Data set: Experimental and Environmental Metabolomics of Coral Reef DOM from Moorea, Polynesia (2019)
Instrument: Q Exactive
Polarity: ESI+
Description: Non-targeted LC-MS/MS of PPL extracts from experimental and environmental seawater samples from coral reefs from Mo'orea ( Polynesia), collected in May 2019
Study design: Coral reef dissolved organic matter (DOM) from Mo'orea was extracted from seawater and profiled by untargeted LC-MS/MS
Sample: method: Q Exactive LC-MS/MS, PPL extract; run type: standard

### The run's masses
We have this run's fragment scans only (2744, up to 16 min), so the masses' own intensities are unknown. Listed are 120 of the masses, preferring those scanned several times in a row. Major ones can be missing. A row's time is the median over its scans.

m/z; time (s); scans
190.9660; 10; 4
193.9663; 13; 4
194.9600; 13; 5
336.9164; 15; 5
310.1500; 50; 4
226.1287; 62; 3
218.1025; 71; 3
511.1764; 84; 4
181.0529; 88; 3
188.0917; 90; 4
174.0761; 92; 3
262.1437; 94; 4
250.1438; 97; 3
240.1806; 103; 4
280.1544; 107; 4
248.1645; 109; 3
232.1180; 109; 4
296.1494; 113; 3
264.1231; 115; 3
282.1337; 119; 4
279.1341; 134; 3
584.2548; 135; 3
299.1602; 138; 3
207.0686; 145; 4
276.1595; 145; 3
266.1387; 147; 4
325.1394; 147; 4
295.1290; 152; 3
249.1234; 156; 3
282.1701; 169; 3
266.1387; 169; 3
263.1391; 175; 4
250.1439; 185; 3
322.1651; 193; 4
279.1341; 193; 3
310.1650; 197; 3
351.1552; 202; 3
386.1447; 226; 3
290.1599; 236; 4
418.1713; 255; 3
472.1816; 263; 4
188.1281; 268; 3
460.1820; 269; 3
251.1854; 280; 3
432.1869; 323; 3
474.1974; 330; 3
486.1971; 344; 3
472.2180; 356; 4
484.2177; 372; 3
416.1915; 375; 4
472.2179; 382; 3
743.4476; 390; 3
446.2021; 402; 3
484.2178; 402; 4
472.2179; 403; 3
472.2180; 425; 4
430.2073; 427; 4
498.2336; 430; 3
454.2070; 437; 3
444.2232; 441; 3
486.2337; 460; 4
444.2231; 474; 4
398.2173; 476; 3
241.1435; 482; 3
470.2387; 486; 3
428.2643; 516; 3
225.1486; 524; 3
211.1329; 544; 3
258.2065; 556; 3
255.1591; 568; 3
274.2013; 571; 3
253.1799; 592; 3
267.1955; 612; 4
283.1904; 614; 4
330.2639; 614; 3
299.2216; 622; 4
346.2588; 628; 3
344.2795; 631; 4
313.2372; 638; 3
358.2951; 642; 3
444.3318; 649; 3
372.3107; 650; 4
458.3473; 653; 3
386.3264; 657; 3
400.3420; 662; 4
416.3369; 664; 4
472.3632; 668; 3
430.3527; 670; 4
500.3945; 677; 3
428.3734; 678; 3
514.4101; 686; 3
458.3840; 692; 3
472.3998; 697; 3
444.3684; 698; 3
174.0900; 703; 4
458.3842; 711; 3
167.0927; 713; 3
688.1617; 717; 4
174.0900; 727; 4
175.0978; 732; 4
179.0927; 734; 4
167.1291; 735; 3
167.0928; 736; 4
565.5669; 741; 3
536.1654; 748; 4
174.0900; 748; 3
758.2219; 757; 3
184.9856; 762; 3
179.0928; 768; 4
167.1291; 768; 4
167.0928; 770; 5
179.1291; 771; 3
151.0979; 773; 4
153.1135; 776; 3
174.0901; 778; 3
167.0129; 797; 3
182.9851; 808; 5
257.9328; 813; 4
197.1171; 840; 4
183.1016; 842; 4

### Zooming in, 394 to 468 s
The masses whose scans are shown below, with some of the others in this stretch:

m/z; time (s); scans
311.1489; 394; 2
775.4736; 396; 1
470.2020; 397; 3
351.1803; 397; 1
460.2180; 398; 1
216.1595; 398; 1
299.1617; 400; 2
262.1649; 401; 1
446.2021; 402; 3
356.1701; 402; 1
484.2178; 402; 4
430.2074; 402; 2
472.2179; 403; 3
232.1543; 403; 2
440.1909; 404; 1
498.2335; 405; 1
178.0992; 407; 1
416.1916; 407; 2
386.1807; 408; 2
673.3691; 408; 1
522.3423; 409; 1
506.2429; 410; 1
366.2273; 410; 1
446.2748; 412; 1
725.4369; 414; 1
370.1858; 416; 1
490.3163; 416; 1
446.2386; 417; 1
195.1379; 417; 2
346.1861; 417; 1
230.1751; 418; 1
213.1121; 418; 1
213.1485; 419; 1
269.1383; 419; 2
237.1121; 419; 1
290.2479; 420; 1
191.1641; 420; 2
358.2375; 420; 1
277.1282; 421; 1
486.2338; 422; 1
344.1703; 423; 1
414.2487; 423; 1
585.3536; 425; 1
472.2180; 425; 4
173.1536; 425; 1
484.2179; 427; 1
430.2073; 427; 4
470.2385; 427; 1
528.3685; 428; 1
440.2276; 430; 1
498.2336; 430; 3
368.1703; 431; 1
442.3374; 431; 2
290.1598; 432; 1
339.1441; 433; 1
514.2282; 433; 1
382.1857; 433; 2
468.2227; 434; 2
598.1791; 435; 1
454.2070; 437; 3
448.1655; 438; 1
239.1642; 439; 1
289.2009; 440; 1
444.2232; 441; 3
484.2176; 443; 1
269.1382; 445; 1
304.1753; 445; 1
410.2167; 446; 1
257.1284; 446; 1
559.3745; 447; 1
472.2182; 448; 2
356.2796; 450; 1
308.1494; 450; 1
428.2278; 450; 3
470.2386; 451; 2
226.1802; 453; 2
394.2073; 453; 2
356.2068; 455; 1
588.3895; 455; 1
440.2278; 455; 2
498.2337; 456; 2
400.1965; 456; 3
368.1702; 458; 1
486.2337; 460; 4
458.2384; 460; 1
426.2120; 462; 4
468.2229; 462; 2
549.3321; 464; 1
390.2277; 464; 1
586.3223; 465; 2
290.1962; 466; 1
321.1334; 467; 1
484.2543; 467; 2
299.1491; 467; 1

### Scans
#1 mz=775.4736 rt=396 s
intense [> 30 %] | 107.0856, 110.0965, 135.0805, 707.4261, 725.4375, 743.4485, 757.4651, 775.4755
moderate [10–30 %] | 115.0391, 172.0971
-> Ion C42H67N2O11+, likely [M+H]+ of C42H66N2O11; structure open. Confidence 0.75.
Annotated peaks:
- 107.0856 C8H11+
- 110.0965 C7H12N+
- 115.0391 C5H7O3+
- 135.0805 C9H11O+
- 172.0971 C8H14NO3+
- 707.4261 C41H59N2O8+
- 725.4375 C41H61N2O9+
- 743.4485 C41H63N2O10+ (loss of CH4O)
- 757.4651 C42H65N2O10+ (loss of H2O)
- 775.4755 C42H67N2O11+ precursor

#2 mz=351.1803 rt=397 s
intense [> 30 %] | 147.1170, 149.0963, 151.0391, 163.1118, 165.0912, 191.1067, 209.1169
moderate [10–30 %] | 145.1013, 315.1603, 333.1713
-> Ion C19H27O6+, likely [M+H]+ of C19H26O6; structure open. Confidence 0.70.
Annotated peaks:
- 145.1013 C11H13+
- 147.1170 C11H15+
- 149.0963 C10H13O+
- 151.0391 C8H7O3+
- 163.1118 C11H15O+
- 165.0912 C10H13O2+
- 191.1067 C12H15O2+
- 209.1169 C12H17O3+

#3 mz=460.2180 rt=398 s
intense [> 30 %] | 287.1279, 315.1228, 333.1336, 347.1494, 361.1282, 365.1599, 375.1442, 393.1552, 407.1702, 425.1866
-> Ion C21H34NO10+, likely [M+NH4]+ of C21H30O10; structure open. Confidence 0.88.
Annotated peaks:
- 315.1228 C18H19O5+
- 333.1336 C18H21O6+
- 347.1494 C19H23O6+
- 361.1282 C19H21O7+
- 365.1599 C19H25O7+
- 375.1442 C20H23O7+
- 393.1552 C20H25O8+
- 407.1702 C21H27O8+ (loss of 2 H2O + NH3)

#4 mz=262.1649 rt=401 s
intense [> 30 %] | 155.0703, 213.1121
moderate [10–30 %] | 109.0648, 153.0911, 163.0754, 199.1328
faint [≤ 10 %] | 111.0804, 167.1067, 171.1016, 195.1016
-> Ion C12H24NO5+, likely [M+NH4]+ of C12H20O5; structure open. Confidence 0.99.
Annotated peaks:
- 109.0648 C7H9O+
- 111.0804 C7H11O+
- 153.0911 C9H13O2+
- 163.0754 C10H11O2+
- 167.1067 C10H15O2+
- 171.1016 C9H15O3+ (loss of C3H9NO2)
- 195.1016 C11H15O3+
- 199.1328 C11H19O3+ (loss of CH5NO2)
- 213.1121 C11H17O4+

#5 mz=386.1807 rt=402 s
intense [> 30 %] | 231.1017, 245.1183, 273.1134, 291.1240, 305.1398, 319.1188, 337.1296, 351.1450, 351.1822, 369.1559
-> Ion C18H28NO8+, likely [M+NH4]+ of C18H24O8; structure open.

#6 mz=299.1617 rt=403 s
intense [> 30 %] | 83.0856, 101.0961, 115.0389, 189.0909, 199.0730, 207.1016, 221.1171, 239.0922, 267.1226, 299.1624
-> [M+H]+ of C12H27O6P; probably Bis(2-butoxyethyl) hydrogen phosphate, CCCCOCCOP(=O)(O)OCCOCCCC or a near isomer. Confidence 0.77. Likely class: Organic phosphoric acids and derivatives. This scan alone may not settle the call.
Possible structures for C12H27O6P [M+H]+ (probability):
- Bis(2-butoxyethyl) hydrogen phosphate, CCCCOCCOP(=O)(O)OCCOCCCC (0.25)
- other (0.75)
Annotated peaks:
- 83.0856 C6H11+
- 101.0961 C6H13O+
- 115.0389 C5H7O3+
- 199.0730 C6H16O5P+
- 299.1624 C12H28O6P+ precursor

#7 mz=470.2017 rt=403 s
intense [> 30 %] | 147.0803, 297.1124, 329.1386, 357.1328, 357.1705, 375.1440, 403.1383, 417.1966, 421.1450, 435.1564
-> Ion C22H32NO10+, likely [M+NH4]+ of C22H28O10; structure open. Confidence 0.93.
Annotated peaks:
- 147.0803 C10H11O+
- 329.1386 C19H21O5+
- 357.1328 C20H21O6+
- 357.1705 C21H25O5+
- 375.1440 C20H23O7+
- 403.1383 C21H23O8+

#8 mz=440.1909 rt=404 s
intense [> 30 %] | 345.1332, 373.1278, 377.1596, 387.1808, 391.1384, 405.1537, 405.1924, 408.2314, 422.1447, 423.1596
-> Ion C21H30NO9+, likely [M+NH4]+ of C21H26O9; structure open. Confidence 0.96.
Annotated peaks:
- 345.1332 C19H21O6+
- 373.1278 C20H21O7+
- 377.1596 C20H25O7+ (loss of CH5NO2)
- 391.1384 C20H23O8+
- 405.1537 C21H25O8+ (loss of H2O + NH3)

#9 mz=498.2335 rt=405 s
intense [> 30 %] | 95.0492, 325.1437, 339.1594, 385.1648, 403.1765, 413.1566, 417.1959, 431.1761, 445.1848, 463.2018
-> Ion C24H36NO10+, likely [M+NH4]+ of C24H32O10; structure open. Confidence 0.89.
Annotated peaks:
- 95.0492 C6H7O+
- 339.1594 C21H23O4+
- 385.1648 C22H25O6+
- 403.1765 C22H27O7+
- 445.1848 C24H29O8+ (loss of 2 H2O + NH3)

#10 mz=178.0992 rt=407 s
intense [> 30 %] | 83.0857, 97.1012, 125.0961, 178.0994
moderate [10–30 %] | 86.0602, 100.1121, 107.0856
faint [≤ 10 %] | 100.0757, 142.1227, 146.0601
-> Tentatively 8-chlorooctanamide, NC(=O)CCCCCCCCl (C8H16ClNO, [M+H]+). Confidence 0.64. Likely class: Fatty Acyls.
Possible structures for C8H16ClNO [M+H]+ (probability):
- 8-chlorooctanamide, NC(=O)CCCCCCCCl (0.64)
- other (0.36)
Annotated peaks:
- 83.0857 C6H11+ (loss of C2H6ClNO)
- 86.0602 C4H8NO+ (loss of C4H9Cl)
- 97.1012 C7H13+ (loss of CH4ClNO)
- 100.0757 C5H10NO+ (loss of C3H7Cl)
- 100.1121 C6H14N+ (loss of C2H3ClO)
- 142.1227 C8H16NO+ (loss of HCl)
- 178.0994 C8H17ClNO+ precursor

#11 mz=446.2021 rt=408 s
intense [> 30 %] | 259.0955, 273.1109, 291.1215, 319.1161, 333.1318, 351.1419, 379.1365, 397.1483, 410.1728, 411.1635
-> Ion formula probably C20H32NO10+. This scan alone may not settle the call.

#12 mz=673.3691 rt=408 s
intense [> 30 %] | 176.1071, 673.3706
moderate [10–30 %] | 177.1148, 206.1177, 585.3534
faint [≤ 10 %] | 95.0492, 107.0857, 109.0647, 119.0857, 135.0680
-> By mass alone: 119.0857 C9H11+, 109.0647 C7H9O+, 95.0492 C6H7O+. Formula candidates: C36H53N2O10+ 0.33. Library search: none.

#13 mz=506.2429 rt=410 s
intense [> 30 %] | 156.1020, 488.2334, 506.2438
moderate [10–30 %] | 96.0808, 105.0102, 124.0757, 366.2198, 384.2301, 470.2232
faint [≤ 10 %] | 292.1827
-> Neutral losses: H2O to 488.2334, 2 H2O to 470.2232. Formula candidates: C23H42NO7P2+ 0.73. The first would be C23H41NO7P2 as [M+H]+. Assuming C23H42NO7P2+: fragment formulas: 488.2334 C23H40NO6P2+, 470.2232 C23H38NO5P2+, 384.2301 C20H35NO4P+, 366.2198 C20H33NO3P+, 156.1020 C8H14NO2+, 124.0757 C7H10NO+, 96.0808 C6H10N+. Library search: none.

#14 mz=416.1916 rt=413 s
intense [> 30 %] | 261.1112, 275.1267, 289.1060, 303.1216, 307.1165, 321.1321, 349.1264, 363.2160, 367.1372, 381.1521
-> Ion C19H30NO9+, likely [M+NH4]+ of C19H26O9; structure open.

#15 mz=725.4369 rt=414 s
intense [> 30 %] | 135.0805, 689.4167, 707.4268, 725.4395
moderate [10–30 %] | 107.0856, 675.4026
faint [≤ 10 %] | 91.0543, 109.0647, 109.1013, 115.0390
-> Neutral losses: H2O to 707.4268, 2 H2O to 689.4167. Formula candidates: C41H61N2O9+ 0.66; C44H62NaO7+ 0.11. The first would be C41H60N2O9 as [M+H]+. Assuming C41H61N2O9+: fragments: 707.4268 C41H59N2O8+, 689.4167 C41H57N2O7+, 675.4026 C40H55N2O7+, 135.0805 C9H11O+, 115.0390 C5H7O3+, 109.1013 C8H13+, 109.0647 C7H9O+, 107.0856 C8H11+, 91.0543 C7H7+. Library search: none.

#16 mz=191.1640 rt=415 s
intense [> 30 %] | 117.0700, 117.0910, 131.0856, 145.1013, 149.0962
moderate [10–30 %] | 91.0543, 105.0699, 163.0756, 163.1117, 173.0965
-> Ion C10H23O3+, likely [M+H]+ of C10H22O3; structure open. Some main peaks are unassigned, so the spectrum may be mixed.

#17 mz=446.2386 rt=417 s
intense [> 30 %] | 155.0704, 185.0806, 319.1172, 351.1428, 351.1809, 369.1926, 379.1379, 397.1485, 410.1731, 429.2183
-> Ion C21H36NO9+, likely [M+NH4]+ of C21H32O9; structure open. Confidence 0.90.
Annotated peaks:
- 155.0704 C8H11O3+
- 185.0806 C9H13O4+
- 351.1809 C19H27O6+

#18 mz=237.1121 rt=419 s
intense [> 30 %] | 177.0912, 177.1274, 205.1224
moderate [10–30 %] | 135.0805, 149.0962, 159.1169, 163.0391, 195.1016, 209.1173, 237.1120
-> Ion formula C13H17O4+; adduct and structure open. Confidence 0.99.
Annotated peaks:
- 135.0805 C9H11O+
- 149.0962 C10H13O+ (loss of C3H4O3)
- 159.1169 C12H15+ (loss of CH2O4)
- 163.0391 C9H7O3+ (loss of C4H10O)
- 177.0912 C11H13O2+ (loss of C2H4O2)
- 195.1016 C11H15O3+ (loss of C2H2O)
- 209.1173 C12H17O3+ (loss of CO)
- 237.1120 C13H17O4+ precursor

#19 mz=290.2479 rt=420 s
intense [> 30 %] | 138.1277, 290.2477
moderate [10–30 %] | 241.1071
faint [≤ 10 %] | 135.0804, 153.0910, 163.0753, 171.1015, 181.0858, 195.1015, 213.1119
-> Ion formula probably C19H32NO+. This scan alone may not settle the call. Confidence 0.88.
Annotated peaks:
- 135.0804 C9H11O+
- 138.1277 C9H16N+
- 290.2477 C19H32NO+ precursor

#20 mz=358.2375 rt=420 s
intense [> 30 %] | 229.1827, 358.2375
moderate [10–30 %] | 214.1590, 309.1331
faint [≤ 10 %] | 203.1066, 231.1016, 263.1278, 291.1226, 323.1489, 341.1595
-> Formula candidates: C22H32NO3+ 0.48. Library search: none.

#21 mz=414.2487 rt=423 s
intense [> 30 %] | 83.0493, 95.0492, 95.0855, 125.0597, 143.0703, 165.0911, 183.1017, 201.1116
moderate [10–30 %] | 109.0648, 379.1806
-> Ion C21H36NO7+, likely [M+H]+ of C21H35NO7; structure open. Confidence 0.88.
Annotated peaks:
- 83.0493 C5H7O+
- 95.0492 C6H7O+
- 95.0855 C7H11+
- 109.0648 C7H9O+
- 125.0597 C7H9O2+
- 143.0703 C7H11O3+
- 165.0911 C10H13O2+
- 183.1017 C10H15O3+
- 201.1116 C10H17O4+

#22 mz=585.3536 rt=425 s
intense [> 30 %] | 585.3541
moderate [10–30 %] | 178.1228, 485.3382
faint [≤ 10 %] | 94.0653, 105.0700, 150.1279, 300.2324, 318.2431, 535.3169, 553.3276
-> Ion C33H49N2O7+, likely [M+H]+ of C33H48N2O7; structure open. Confidence 0.85.
Annotated peaks:
- 94.0653 C6H8N+
- 105.0700 C8H9+
- 150.1279 C10H16N+
- 178.1228 C11H16NO+
- 300.2324 C20H30NO+
- 318.2431 C20H32NO2+
- 485.3382 C29H45N2O4+
- 535.3169 C32H43N2O5+
- 553.3276 C32H45N2O6+ (loss of CH4O)
- 585.3541 C33H49N2O7+ precursor

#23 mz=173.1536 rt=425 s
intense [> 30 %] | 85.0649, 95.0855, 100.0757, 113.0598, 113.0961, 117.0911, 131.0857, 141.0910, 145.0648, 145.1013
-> Ion C10H21O2+, likely [M+H]+ of C10H20O2; structure open.

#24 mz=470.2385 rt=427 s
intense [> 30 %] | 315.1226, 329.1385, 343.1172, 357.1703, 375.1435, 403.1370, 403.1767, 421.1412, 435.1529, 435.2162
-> Ion C23H36NO9+, likely [M+NH4]+ of C23H32O9; structure open.

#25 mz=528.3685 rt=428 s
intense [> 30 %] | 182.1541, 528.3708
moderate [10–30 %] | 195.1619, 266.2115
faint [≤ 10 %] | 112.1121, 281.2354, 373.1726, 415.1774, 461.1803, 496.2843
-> Formula candidates: C32H50NO5+ 0.64. Assuming C32H50NO5+: fragment formulas: 266.2115 C16H28NO2+, 182.1541 C11H20NO+, 112.1121 C7H14N+. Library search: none.

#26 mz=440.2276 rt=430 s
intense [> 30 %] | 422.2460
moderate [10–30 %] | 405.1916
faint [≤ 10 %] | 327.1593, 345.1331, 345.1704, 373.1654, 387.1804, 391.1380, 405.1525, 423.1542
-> Ion C22H34NO8+, likely [M+NH4]+ of C22H30O8; structure open. Some main peaks are unassigned, so the spectrum may be mixed.

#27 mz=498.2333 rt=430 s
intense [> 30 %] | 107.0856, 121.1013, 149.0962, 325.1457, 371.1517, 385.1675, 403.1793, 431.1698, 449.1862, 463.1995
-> Ion formula C24H36NO10+; adduct and structure open. Confidence 1.00.
Annotated peaks:
- 107.0856 C8H11+
- 121.1013 C9H13+
- 149.0962 C10H13O+
- 431.1698 C23H27O8+

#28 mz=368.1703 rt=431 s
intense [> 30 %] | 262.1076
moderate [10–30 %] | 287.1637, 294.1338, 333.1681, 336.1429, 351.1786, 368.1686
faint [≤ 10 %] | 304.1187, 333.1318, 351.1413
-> Ion formula probably C18H26NO7+. Confidence 0.62.
Annotated peaks:
- 262.1076 C14H16NO4+
- 294.1338 C15H20NO5+ (loss of C3H6O2)
- 304.1187 C16H18NO5+
- 368.1686 C18H26NO7+ precursor

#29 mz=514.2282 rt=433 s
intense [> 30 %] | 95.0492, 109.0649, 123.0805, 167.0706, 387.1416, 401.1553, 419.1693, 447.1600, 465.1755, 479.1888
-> Ion formula C24H36NO11+; adduct and structure open. Confidence 1.00.
Annotated peaks:
- 95.0492 C6H7O+
- 109.0649 C7H9O+
- 123.0805 C8H11O+
- 167.0706 C9H11O3+
- 419.1693 C22H27O8+
- 465.1755 C23H29O10+

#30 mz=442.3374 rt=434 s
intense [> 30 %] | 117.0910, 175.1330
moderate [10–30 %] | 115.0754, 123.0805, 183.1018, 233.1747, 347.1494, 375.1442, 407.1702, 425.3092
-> [M+NH4]+ of C21H44O8; probably PPG (7), CC(O)COC(C)COC(C)COC(C)COC(C)COC(C)COC(C)CO or a near isomer. Confidence 0.78. Likely class: Organooxygen compounds.
Possible structures for C21H44O8 [M+NH4]+ (probability):
- PPG (7), CC(O)COC(C)COC(C)COC(C)COC(C)COC(C)COC(C)CO (0.31)
- other (0.69)
Annotated peaks:
- 115.0754 C6H11O2+
- 117.0910 C6H13O2+
- 123.0805 C8H11O+
- 175.1330 C9H19O3+
- 183.1018 C10H15O3+
- 233.1747 C12H25O4+

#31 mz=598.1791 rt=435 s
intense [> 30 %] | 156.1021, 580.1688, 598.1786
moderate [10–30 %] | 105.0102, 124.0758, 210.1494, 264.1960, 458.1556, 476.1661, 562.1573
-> Neutral losses: H2O to 580.1688, 2 H2O to 562.1573. By mass alone: 156.1021 C8H14NO2+, 124.0758 C7H10NO+. No formula scored well. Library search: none.

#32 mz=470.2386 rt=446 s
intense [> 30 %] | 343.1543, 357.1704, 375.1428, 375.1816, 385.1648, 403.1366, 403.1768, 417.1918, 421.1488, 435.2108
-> Ion formula C23H36NO9+; adduct and structure open.

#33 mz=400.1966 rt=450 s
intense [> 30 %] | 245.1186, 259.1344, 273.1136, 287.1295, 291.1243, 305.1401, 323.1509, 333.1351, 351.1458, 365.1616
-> Ion formula C19H30NO8+; adduct and structure open. This scan alone may not settle the call.

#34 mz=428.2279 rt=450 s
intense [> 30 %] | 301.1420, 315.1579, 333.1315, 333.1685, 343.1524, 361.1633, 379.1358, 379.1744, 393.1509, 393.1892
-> Ion C21H34NO8+, likely [M+NH4]+ of C21H30O8; structure open.

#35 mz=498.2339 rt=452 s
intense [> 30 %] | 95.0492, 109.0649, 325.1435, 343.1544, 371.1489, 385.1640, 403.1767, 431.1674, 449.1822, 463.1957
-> Ion C24H36NO10+, likely [M+NH4]+ of C24H32O10; structure open. Confidence 0.97.
Annotated peaks:
- 95.0492 C6H7O+
- 109.0649 C7H9O+
- 371.1489 C21H23O6+
- 385.1640 C22H25O6+
- 449.1822 C23H29O9+
- 463.1957 C24H31O9+ (loss of H2O + NH3)

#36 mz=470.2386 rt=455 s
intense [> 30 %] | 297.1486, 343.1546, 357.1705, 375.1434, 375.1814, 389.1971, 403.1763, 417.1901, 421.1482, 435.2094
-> Ion formula C23H36NO9+; adduct and structure open. Confidence 0.99.
Annotated peaks:
- 343.1546 C20H23O5+
- 357.1705 C21H25O5+
- 375.1434 C20H23O7+
- 375.1814 C21H27O6+
- 389.1971 C22H29O6+
- 403.1763 C22H27O7+
- 417.1901 C23H29O7+ (loss of 2 H2O + NH3)

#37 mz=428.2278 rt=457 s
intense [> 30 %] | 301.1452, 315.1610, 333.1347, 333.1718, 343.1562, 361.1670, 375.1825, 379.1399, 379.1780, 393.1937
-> Ion formula C21H34NO8+; adduct and structure open. This scan alone may not settle the call.

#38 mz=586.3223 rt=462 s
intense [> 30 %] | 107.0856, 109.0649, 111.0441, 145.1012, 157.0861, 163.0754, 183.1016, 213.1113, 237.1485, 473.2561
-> Ion formula probably C29H48NO11+. Confidence 0.82.
Annotated peaks:
- 107.0856 C8H11+
- 109.0649 C7H9O+
- 111.0441 C6H7O2+
- 145.1012 C11H13+
- 157.0861 C8H13O3+
- 163.0754 C10H11O2+
- 183.1016 C10H15O3+
- 213.1113 C11H17O4+
- 237.1485 C14H21O3+

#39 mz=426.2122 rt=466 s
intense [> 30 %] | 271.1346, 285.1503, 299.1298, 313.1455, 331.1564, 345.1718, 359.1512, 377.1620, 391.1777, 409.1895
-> Ion formula C21H32NO8+; adduct and structure open. This scan alone may not settle the call.

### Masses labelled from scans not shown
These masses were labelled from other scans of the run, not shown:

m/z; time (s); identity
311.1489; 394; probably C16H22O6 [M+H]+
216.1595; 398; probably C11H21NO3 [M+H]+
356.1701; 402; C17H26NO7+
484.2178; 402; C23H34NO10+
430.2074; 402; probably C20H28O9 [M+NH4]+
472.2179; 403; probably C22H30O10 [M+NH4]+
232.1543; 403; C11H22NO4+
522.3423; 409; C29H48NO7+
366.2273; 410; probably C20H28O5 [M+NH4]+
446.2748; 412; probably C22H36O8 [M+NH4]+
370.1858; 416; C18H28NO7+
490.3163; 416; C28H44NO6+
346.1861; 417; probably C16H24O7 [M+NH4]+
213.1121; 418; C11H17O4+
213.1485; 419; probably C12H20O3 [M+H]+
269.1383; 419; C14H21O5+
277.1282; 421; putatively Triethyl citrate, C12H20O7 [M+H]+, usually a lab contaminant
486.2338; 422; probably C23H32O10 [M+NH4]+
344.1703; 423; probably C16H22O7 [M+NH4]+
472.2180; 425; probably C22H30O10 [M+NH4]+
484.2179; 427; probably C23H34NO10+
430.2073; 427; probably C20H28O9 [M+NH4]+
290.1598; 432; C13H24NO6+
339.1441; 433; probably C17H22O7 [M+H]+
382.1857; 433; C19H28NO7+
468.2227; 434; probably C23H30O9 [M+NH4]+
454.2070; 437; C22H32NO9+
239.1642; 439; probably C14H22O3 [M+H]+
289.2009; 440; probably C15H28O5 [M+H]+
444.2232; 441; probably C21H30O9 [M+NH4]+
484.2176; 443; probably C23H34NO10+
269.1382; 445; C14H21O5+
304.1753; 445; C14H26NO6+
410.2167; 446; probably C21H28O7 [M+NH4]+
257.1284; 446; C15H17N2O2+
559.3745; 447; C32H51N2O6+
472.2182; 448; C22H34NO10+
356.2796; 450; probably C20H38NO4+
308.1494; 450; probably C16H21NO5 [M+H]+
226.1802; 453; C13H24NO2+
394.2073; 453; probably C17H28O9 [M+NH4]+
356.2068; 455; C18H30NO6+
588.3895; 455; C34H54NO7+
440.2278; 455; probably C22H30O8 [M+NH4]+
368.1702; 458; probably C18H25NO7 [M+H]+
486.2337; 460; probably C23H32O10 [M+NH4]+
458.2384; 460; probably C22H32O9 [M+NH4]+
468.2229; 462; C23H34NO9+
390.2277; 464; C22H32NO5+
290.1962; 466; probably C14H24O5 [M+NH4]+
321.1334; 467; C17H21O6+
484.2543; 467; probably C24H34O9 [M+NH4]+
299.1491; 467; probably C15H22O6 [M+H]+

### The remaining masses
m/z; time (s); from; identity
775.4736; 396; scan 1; probably C42H66N2O11 [M+H]+
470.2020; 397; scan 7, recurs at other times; probably C22H28O10 [M+NH4]+ (perhaps background, or a peak's tail)
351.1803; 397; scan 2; probably C19H26O6 [M+H]+
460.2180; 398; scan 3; probably C21H30O10 [M+NH4]+
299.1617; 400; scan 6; likely Bis(2-butoxyethyl) hydrogen phosphate or an isomer, C12H27O6P [M+H]+, usually a lab contaminant
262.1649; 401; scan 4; probably C12H20O5 [M+NH4]+
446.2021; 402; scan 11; tentatively C20H32NO10+
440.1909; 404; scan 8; probably C21H26O9 [M+NH4]+
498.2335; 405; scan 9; probably C24H32O10 [M+NH4]+
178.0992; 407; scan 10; tentatively 8-chlorooctanamide, C8H16ClNO [M+H]+
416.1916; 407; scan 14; probably C19H26O9 [M+NH4]+
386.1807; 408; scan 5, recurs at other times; probably C18H24O8 [M+NH4]+ (perhaps background, or a peak's tail)
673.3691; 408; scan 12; no label
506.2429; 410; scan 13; no label
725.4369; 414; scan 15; no label
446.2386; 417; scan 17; probably C21H32O9 [M+NH4]+
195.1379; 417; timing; probably [M+H-H2O]+ of the molecule that gives 213.1485 (C12H20O3)
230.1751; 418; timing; probably [M+NH4]+ of the molecule that gives 213.1485 (C12H20O3)
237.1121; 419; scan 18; C13H17O4+
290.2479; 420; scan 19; tentatively C19H32NO+
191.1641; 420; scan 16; probably C10H22O3 [M+H]+ (the spectrum may be mixed)
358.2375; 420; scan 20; no label
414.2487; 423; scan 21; probably C21H35NO7 [M+H]+
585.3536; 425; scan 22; probably C33H48N2O7 [M+H]+
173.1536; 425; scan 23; probably C10H20O2 [M+H]+
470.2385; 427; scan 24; probably C23H32O9 [M+NH4]+
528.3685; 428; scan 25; no label
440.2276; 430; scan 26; probably C22H30O8 [M+NH4]+ (the spectrum may be mixed)
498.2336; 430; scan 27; C24H36NO10+
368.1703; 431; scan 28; tentatively C18H26NO7+
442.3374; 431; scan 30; likely PPG (7) or an isomer, C21H44O8 [M+NH4]+, usually a lab contaminant
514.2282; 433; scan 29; C24H36NO11+
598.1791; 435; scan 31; no label
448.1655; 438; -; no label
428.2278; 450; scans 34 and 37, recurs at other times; probably C21H30O8 [M+NH4]+ (perhaps background, or a peak's tail)
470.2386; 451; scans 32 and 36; probably C23H36NO9+
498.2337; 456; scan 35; probably C24H32O10 [M+NH4]+
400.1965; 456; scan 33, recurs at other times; probably C19H30NO8+ (perhaps background, or a peak's tail)
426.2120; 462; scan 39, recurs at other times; probably C21H32NO8+ (perhaps background, or a peak's tail)
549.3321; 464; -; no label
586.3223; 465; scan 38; tentatively C29H48NO11+

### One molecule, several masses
- At 419 s, 3 masses probably come from one molecule, C12H20O3: 213.1485 [M+H]+, 230.1751 [M+NH4]+ and 195.1379 [M+H-H2O]+.